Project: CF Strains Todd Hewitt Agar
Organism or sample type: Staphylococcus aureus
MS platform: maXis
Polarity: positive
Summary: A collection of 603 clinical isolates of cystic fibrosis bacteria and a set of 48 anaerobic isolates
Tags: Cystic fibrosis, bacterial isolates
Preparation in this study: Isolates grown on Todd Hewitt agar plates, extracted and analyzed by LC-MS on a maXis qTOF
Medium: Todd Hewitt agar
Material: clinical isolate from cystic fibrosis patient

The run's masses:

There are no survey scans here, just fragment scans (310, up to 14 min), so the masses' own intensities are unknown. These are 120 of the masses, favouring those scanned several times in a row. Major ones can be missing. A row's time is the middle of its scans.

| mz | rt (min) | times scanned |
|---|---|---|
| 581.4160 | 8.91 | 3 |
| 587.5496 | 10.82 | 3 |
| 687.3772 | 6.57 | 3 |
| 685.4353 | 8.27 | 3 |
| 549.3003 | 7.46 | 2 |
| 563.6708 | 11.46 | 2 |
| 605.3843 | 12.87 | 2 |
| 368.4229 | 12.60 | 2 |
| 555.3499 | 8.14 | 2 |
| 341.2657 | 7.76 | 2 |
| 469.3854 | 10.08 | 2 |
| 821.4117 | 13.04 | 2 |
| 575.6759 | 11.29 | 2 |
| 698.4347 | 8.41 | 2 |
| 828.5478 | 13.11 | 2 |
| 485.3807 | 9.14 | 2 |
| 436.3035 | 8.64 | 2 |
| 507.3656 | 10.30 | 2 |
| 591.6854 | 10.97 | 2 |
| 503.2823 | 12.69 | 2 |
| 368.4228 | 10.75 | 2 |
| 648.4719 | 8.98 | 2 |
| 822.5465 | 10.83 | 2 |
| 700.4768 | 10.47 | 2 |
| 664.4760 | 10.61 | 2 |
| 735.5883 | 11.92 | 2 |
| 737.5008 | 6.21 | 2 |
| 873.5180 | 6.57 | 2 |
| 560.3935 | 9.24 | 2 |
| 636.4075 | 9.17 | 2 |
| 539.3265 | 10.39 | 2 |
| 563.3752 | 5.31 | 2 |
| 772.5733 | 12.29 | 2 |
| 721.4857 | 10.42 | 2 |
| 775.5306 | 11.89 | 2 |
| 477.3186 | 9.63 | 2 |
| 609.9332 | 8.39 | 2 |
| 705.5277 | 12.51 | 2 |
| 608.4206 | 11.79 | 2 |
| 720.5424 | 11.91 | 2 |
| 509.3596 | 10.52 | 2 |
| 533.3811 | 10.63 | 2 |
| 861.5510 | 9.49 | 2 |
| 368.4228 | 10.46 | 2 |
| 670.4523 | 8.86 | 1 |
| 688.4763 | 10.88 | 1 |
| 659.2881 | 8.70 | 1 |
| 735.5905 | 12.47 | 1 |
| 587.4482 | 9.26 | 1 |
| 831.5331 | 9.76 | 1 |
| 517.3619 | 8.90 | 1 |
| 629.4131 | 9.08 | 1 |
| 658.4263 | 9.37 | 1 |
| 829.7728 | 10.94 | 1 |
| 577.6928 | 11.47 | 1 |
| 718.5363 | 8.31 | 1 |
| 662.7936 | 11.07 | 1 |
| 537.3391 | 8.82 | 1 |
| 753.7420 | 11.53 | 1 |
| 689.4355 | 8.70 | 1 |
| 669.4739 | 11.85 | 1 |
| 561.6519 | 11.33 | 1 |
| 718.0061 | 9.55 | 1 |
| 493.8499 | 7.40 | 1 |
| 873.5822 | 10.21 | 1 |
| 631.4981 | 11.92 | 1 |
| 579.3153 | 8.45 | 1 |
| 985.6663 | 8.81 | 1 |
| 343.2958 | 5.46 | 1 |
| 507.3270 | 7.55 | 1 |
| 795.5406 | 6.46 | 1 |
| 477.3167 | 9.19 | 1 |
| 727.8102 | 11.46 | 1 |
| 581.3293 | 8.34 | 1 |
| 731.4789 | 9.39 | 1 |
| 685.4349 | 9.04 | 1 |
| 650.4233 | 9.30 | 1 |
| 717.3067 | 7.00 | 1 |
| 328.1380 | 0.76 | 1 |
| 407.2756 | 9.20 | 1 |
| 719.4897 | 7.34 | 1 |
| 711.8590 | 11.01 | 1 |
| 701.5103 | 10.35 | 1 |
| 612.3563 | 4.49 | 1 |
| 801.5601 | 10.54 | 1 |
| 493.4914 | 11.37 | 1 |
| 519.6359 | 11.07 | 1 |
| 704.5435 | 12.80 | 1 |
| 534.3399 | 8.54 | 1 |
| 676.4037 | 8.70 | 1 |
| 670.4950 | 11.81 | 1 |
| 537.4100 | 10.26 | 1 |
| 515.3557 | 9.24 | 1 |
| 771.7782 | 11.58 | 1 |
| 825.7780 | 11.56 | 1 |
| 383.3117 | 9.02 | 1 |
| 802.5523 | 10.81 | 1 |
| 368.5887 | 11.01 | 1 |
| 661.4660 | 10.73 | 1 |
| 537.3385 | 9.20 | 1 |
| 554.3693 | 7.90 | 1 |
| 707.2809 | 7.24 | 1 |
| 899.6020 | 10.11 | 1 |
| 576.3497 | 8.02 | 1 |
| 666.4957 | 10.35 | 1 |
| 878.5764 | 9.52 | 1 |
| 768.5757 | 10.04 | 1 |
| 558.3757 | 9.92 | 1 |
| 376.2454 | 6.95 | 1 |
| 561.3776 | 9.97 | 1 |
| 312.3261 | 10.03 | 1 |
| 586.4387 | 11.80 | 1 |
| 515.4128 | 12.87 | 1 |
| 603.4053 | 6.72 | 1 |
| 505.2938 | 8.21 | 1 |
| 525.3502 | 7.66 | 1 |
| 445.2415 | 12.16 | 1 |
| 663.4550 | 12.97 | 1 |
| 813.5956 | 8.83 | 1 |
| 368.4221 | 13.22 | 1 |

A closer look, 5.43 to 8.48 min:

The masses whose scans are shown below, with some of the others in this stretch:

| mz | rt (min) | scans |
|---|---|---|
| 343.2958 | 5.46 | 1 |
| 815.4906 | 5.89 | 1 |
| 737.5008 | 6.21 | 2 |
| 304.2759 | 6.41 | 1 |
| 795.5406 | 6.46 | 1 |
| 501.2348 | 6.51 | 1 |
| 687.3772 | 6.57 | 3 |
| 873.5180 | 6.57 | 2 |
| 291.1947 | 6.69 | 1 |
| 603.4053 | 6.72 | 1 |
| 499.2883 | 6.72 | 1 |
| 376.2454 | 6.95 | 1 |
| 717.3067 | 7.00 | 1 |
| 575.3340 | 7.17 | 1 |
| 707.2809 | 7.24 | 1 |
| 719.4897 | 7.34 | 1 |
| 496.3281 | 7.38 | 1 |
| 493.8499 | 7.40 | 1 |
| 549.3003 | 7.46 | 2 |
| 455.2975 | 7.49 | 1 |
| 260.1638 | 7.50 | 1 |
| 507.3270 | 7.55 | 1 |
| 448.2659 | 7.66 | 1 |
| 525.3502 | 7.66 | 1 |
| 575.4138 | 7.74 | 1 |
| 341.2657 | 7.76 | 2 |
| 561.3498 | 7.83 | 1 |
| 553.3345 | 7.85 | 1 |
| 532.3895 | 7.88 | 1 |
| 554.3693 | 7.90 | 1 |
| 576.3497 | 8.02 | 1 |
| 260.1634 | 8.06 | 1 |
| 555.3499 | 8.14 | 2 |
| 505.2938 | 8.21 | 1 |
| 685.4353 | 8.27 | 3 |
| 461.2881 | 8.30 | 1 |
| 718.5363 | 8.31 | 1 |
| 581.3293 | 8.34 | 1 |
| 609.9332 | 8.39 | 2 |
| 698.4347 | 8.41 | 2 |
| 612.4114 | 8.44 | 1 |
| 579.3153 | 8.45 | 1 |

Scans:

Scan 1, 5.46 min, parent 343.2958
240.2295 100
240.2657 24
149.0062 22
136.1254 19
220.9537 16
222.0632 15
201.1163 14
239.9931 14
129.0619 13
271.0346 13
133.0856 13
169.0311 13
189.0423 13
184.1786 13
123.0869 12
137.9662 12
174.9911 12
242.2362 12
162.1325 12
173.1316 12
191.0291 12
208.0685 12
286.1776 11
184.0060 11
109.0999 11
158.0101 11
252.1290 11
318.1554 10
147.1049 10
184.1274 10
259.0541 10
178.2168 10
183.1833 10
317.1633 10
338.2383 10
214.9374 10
Ion formula probably C19H39N2O3+. Much of the strong signal is not assigned to this ion.

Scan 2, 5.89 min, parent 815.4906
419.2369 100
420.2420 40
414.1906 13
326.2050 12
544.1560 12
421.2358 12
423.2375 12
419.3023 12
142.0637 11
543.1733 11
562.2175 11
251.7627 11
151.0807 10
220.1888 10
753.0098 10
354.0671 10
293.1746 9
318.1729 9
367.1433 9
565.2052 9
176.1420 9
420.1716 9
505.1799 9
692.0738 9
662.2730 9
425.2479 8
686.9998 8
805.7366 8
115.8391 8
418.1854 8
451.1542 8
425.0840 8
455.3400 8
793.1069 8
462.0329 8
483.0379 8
Ion formula probably C44H72NaO12+.
Peak assignments: 451.1542 C20H28NaO10+; 419.3023 C22H43O7+; 293.1746 C17H25O4+

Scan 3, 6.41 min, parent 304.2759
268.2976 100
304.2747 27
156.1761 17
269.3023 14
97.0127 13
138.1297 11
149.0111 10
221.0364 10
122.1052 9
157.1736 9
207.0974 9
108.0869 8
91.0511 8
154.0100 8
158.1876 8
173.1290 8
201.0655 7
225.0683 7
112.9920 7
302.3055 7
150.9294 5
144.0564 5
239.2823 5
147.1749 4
Ion formula probably C18H39ClN+.
Peak assignments: 304.2747 precursor; 268.2976 C18H38N+ loss of HCl

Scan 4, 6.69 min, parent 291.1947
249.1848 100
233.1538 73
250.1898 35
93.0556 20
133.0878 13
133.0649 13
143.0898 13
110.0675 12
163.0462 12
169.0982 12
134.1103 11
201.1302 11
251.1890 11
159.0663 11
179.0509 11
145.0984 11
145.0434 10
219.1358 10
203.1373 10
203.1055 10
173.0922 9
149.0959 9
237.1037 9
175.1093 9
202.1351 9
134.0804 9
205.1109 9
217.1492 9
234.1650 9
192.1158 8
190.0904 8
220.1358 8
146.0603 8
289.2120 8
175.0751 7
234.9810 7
Ion formula probably C18H27O3+.
Peak assignments: 249.1848 C16H25O2+ loss of C2H2O; 233.1538 C15H21O2+ loss of C3H6O; 219.1358 C14H19O2+ loss of C4H8O; 203.1055 C13H15O2+ loss of C5H12O; 175.0751 C11H11O2+ loss of C7H16O; 149.0959 C10H13O+ loss of C8H14O2; 133.0649 C9H9O+ loss of C9H18O2; 93.0556 C3H9O3+ loss of C15H18

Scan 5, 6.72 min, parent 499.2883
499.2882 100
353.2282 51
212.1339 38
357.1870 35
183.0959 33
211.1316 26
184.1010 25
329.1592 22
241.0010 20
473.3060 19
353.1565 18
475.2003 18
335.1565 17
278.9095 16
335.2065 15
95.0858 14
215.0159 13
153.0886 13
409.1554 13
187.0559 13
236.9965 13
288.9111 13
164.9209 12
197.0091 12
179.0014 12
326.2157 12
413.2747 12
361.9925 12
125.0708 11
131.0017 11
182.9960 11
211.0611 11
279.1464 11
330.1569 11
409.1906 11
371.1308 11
Ion formula probably C24H44NaO9+. A better scan would help confirm this.

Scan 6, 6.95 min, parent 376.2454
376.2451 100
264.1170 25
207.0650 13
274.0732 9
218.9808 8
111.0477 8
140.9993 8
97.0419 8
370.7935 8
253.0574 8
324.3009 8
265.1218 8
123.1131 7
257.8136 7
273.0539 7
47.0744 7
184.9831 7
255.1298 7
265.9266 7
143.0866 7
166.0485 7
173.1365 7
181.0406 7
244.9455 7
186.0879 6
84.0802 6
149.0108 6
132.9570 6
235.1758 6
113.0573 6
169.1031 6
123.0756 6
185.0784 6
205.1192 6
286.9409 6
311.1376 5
Ion formula probably C20H35NNaO4+. Another ion of the same compound would help confirm this.

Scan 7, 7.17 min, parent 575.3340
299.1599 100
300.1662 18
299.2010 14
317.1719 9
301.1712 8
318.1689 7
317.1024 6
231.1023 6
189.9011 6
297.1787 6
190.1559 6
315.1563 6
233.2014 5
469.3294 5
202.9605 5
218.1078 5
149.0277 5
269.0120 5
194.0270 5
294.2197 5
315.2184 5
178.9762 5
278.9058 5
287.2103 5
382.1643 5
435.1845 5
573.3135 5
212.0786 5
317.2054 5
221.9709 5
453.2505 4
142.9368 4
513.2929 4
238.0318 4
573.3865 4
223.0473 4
Ion formula probably C34H48NaO6+.
Peak assignments: 513.2929 C32H42NaO4+ loss of C2H6O2; 317.2054 C18H30NaO3+; 317.1024 C17H17O6+; 299.2010 C20H27O2+; 299.1599 C17H24NaO3+; 231.1023 C14H15O3+

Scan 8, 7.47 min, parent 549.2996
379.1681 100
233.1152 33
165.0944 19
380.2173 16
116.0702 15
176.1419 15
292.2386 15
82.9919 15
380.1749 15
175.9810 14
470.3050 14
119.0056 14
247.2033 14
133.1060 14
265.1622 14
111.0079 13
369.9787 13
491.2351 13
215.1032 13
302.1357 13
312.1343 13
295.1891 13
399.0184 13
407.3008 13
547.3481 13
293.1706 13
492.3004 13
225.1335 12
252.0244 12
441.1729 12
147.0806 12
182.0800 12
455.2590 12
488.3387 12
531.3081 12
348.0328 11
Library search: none. No confident formula. Fragments with one fitting formula: 116.0702 C5H10NO2+, 111.0079 C5H3O3+.

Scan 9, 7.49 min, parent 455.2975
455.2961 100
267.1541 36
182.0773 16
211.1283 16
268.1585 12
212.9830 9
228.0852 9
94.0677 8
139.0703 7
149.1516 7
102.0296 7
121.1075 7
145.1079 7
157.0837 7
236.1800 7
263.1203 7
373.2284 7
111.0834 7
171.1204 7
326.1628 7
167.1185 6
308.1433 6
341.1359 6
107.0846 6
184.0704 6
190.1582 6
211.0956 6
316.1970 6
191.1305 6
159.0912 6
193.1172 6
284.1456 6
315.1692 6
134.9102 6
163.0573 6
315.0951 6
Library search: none. No confident formula. Fragments with one fitting formula: 167.1185 C9H15N2O+.

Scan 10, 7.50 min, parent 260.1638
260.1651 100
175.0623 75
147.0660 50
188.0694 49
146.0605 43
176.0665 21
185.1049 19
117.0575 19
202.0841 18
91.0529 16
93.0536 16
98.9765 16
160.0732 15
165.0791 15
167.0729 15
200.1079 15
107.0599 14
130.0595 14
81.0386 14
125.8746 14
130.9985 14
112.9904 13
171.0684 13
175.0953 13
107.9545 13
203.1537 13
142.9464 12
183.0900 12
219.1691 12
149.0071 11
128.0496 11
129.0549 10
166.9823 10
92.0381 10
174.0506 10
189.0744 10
[M+H]+ of C16H21NO2; a weak lead is 2-heptyl-3-hydroxy-4(1H)-Quinolone, CCCCCCCc1nc2ccccc2c(O)c1O or something close to it.

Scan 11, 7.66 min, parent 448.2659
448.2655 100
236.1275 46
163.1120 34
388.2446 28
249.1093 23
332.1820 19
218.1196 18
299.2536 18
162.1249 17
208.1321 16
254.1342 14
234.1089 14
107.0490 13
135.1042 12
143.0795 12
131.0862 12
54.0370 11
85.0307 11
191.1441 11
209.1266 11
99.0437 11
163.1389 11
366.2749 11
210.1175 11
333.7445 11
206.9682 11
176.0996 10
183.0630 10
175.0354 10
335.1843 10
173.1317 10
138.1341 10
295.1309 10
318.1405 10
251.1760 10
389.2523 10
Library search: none. No confident formula. Losses from the precursor: C2H4O2 to 388.2446. Fragments with one fitting formula: 173.1317 C13H17+, 163.1120 C11H15O+, 131.0862 C10H11+.

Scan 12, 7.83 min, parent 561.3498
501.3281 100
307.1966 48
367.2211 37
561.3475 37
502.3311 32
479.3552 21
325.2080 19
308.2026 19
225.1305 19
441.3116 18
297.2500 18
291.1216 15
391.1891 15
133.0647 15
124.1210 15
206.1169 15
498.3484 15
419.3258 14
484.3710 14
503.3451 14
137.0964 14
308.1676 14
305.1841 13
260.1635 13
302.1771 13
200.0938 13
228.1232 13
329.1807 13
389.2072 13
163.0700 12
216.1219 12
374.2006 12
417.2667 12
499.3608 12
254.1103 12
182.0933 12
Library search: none. No confident formula. Losses from the precursor: C2H4O2 to 501.3281. Fragments with one fitting formula: 137.0964 C9H13O+.

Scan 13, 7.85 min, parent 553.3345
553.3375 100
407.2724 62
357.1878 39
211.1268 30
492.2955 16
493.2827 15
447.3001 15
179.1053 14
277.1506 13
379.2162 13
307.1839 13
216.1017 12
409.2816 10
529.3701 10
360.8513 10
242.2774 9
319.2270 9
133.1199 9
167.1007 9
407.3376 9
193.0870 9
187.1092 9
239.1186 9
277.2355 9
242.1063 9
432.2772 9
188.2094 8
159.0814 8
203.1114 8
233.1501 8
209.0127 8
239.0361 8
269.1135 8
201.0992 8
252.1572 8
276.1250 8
The ion is C28H50NaO9+. A better scan would help confirm this.

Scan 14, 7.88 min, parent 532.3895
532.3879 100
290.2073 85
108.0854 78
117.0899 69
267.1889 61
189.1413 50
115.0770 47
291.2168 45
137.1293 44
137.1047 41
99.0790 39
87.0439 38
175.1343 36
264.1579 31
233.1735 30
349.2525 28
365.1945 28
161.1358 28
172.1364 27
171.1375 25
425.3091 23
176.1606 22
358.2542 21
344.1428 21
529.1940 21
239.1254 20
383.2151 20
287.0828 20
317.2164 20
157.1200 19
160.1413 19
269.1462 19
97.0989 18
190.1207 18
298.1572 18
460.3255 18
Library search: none. No confident formula. Fragments with one fitting formula: 87.0439 C4H7O2+.

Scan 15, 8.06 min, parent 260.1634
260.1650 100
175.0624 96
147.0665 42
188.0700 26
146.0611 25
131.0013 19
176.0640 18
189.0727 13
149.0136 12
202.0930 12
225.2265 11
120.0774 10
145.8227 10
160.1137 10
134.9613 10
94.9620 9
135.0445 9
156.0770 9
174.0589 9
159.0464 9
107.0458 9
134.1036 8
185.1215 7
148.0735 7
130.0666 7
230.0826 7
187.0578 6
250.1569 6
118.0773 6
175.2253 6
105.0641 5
[M+H]+ of C16H21NO2; best candidate, uncertain: 2-heptyl-3-hydroxy-4(1H)-Quinolone, CCCCCCCc1nc2ccccc2c(O)c1O. Class: Quinolines and derivatives.
Peak assignments: 260.1650 precursor; 188.0700 C11H10NO2+ loss of C5H12; 135.0445 C8H7O2+ loss of C8H15N
Ranked candidates for C16H21NO2 [M+H]+: 2-heptyl-3-hydroxy-4(1H)-Quinolone, CCCCCCCc1nc2ccccc2c(O)c1O: 0.52; other: 0.48

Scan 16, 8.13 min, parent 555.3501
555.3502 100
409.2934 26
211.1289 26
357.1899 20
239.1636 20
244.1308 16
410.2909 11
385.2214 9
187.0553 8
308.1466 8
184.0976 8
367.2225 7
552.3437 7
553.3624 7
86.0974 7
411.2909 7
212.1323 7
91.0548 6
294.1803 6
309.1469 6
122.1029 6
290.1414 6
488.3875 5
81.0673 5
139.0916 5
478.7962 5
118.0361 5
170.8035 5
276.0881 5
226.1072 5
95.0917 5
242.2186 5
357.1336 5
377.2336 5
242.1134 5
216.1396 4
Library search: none. No confident formula. Losses from the precursor: C6H10O4 to 409.2934. Fragments with one fitting formula: 91.0548 C7H7+, 86.0974 C5H12N+.

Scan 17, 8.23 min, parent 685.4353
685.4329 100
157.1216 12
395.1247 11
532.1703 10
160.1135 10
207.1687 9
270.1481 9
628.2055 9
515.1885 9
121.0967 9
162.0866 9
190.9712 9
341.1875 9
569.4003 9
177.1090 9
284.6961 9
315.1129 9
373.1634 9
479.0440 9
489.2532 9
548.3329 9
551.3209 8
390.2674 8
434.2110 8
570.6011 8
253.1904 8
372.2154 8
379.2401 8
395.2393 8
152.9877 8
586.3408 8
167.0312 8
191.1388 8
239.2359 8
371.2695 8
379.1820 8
The ion is C42H63NaO4P+. Another ion of the same compound would help confirm this.

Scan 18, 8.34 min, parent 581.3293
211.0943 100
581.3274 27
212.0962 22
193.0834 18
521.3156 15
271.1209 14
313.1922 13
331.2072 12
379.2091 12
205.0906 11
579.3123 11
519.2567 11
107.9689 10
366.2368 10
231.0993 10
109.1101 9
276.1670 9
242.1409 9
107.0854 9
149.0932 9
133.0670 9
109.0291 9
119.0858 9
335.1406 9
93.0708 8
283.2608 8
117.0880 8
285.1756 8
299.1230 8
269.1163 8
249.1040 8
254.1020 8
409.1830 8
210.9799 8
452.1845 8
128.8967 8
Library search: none. No confident formula. Fragments with one fitting formula: 119.0858 C9H11+, 109.0291 C6H5O2+, 107.0854 C8H11+, 93.0708 C7H9+.

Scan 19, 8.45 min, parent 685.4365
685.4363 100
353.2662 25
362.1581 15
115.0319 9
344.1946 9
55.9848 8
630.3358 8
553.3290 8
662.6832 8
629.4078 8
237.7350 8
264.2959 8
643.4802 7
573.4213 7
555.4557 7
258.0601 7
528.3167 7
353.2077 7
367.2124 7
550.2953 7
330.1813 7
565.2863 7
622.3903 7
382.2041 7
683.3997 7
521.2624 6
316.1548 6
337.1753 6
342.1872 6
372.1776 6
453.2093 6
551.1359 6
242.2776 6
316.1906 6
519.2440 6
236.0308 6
Ion formula probably C42H63NaO4P+. Another ion of the same compound would help confirm this.

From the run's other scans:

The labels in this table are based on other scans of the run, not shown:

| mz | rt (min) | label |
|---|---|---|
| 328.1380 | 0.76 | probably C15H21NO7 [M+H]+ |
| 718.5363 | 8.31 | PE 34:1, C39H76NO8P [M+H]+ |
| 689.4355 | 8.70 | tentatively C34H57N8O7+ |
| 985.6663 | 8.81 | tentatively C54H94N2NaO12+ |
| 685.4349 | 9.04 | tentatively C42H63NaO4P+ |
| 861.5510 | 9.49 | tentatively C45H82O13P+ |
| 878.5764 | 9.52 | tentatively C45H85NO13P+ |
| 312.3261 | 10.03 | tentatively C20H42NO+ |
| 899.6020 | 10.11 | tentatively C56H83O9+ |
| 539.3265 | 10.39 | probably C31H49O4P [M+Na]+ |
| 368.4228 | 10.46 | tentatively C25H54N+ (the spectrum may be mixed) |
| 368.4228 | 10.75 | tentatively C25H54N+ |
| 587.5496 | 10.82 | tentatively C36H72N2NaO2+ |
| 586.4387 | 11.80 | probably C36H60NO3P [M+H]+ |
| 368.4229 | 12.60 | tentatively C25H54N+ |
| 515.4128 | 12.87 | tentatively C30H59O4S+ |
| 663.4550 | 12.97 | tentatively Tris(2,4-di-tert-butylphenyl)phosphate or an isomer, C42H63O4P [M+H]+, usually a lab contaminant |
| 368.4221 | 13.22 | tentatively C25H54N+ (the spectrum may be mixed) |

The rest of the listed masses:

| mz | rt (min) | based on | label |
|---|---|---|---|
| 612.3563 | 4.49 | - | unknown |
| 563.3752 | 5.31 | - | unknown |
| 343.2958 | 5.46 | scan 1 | tentatively C19H39N2O3+ (the spectrum may be mixed) |
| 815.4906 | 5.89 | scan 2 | tentatively C44H72NaO12+ |
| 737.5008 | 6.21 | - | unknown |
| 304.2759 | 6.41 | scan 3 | tentatively C18H39ClN+ |
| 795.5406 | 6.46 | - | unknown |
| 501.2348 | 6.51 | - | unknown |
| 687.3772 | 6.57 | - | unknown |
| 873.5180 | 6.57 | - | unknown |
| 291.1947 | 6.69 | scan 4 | tentatively C18H27O3+ |
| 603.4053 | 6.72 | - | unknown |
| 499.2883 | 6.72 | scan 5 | tentatively C24H44NaO9+ |
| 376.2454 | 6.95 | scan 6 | tentatively C20H35NNaO4+ |
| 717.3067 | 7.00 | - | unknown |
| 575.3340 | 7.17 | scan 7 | tentatively C34H48NaO6+ |
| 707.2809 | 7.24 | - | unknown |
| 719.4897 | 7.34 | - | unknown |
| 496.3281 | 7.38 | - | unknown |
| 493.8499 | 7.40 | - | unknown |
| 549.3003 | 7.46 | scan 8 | unknown |
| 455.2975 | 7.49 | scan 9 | unknown |
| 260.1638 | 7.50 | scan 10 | tentatively 2-heptyl-3-hydroxy-4(1H)-Quinolone or an isomer, C16H21NO2 [M+H]+ |
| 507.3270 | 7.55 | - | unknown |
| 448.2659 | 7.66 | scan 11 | unknown |
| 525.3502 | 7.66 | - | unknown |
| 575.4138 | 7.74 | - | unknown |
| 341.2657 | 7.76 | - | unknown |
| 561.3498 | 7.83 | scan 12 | unknown |
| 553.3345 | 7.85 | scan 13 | probably C28H50NaO9+ |
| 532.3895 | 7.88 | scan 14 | unknown |
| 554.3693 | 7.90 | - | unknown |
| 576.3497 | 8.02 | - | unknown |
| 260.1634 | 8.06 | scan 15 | tentatively 2-heptyl-3-hydroxy-4(1H)-Quinolone, C16H21NO2 [M+H]+ |
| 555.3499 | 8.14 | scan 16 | unknown |
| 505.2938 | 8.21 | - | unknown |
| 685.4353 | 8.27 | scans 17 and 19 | probably C42H63NaO4P+ |
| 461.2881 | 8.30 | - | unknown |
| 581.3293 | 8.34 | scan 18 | unknown |
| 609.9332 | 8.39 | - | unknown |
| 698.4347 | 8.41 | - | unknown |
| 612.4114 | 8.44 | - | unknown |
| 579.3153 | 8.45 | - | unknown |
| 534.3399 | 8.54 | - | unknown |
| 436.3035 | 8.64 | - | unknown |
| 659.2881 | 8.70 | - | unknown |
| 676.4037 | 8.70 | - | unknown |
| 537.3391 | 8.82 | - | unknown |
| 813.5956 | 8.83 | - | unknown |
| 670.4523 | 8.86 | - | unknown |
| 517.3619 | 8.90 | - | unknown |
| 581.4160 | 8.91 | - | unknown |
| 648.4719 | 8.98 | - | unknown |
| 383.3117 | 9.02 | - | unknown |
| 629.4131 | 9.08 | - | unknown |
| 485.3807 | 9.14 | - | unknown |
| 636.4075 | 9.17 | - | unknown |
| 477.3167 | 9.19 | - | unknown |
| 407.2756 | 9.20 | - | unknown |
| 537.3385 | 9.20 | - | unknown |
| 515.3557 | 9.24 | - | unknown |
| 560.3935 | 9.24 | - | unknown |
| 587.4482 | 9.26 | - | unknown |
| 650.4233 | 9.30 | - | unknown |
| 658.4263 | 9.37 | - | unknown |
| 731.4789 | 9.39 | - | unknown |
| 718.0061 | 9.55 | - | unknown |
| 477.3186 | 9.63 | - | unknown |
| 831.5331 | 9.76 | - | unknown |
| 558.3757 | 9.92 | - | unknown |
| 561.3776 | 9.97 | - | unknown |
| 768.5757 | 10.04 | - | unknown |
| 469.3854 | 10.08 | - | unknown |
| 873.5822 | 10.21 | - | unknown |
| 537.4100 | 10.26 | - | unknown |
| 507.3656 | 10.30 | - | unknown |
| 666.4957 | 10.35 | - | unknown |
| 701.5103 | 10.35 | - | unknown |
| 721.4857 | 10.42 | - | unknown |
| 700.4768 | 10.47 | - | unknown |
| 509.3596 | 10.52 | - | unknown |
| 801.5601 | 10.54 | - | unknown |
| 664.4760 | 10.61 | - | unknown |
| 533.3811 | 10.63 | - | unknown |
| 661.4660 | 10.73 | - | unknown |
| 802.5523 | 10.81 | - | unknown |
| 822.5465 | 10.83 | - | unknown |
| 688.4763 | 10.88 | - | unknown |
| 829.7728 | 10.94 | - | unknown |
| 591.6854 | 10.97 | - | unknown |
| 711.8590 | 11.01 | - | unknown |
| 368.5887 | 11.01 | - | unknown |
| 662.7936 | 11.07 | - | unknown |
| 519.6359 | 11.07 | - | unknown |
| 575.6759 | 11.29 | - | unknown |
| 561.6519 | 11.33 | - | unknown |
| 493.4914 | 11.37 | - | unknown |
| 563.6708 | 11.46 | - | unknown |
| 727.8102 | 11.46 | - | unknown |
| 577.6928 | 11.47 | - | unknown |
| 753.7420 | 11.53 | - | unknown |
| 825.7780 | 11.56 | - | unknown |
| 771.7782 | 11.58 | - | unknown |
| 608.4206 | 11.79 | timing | probably [M+Na]+ of the molecule that gives 586.4387 (C36H60NO3P) |
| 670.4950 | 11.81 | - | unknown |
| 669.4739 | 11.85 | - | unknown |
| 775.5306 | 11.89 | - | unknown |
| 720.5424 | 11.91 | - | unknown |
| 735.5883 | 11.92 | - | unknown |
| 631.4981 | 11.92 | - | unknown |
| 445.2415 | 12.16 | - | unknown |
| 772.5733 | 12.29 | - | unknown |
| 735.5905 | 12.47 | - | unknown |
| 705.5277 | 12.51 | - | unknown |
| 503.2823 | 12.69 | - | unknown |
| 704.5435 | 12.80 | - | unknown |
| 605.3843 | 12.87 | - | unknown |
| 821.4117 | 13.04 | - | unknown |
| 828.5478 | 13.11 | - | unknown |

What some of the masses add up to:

- At 11.80 min, 2 masses probably come from one molecule, C36H60NO3P: 586.4387 [M+H]+ and 608.4206 [M+Na]+.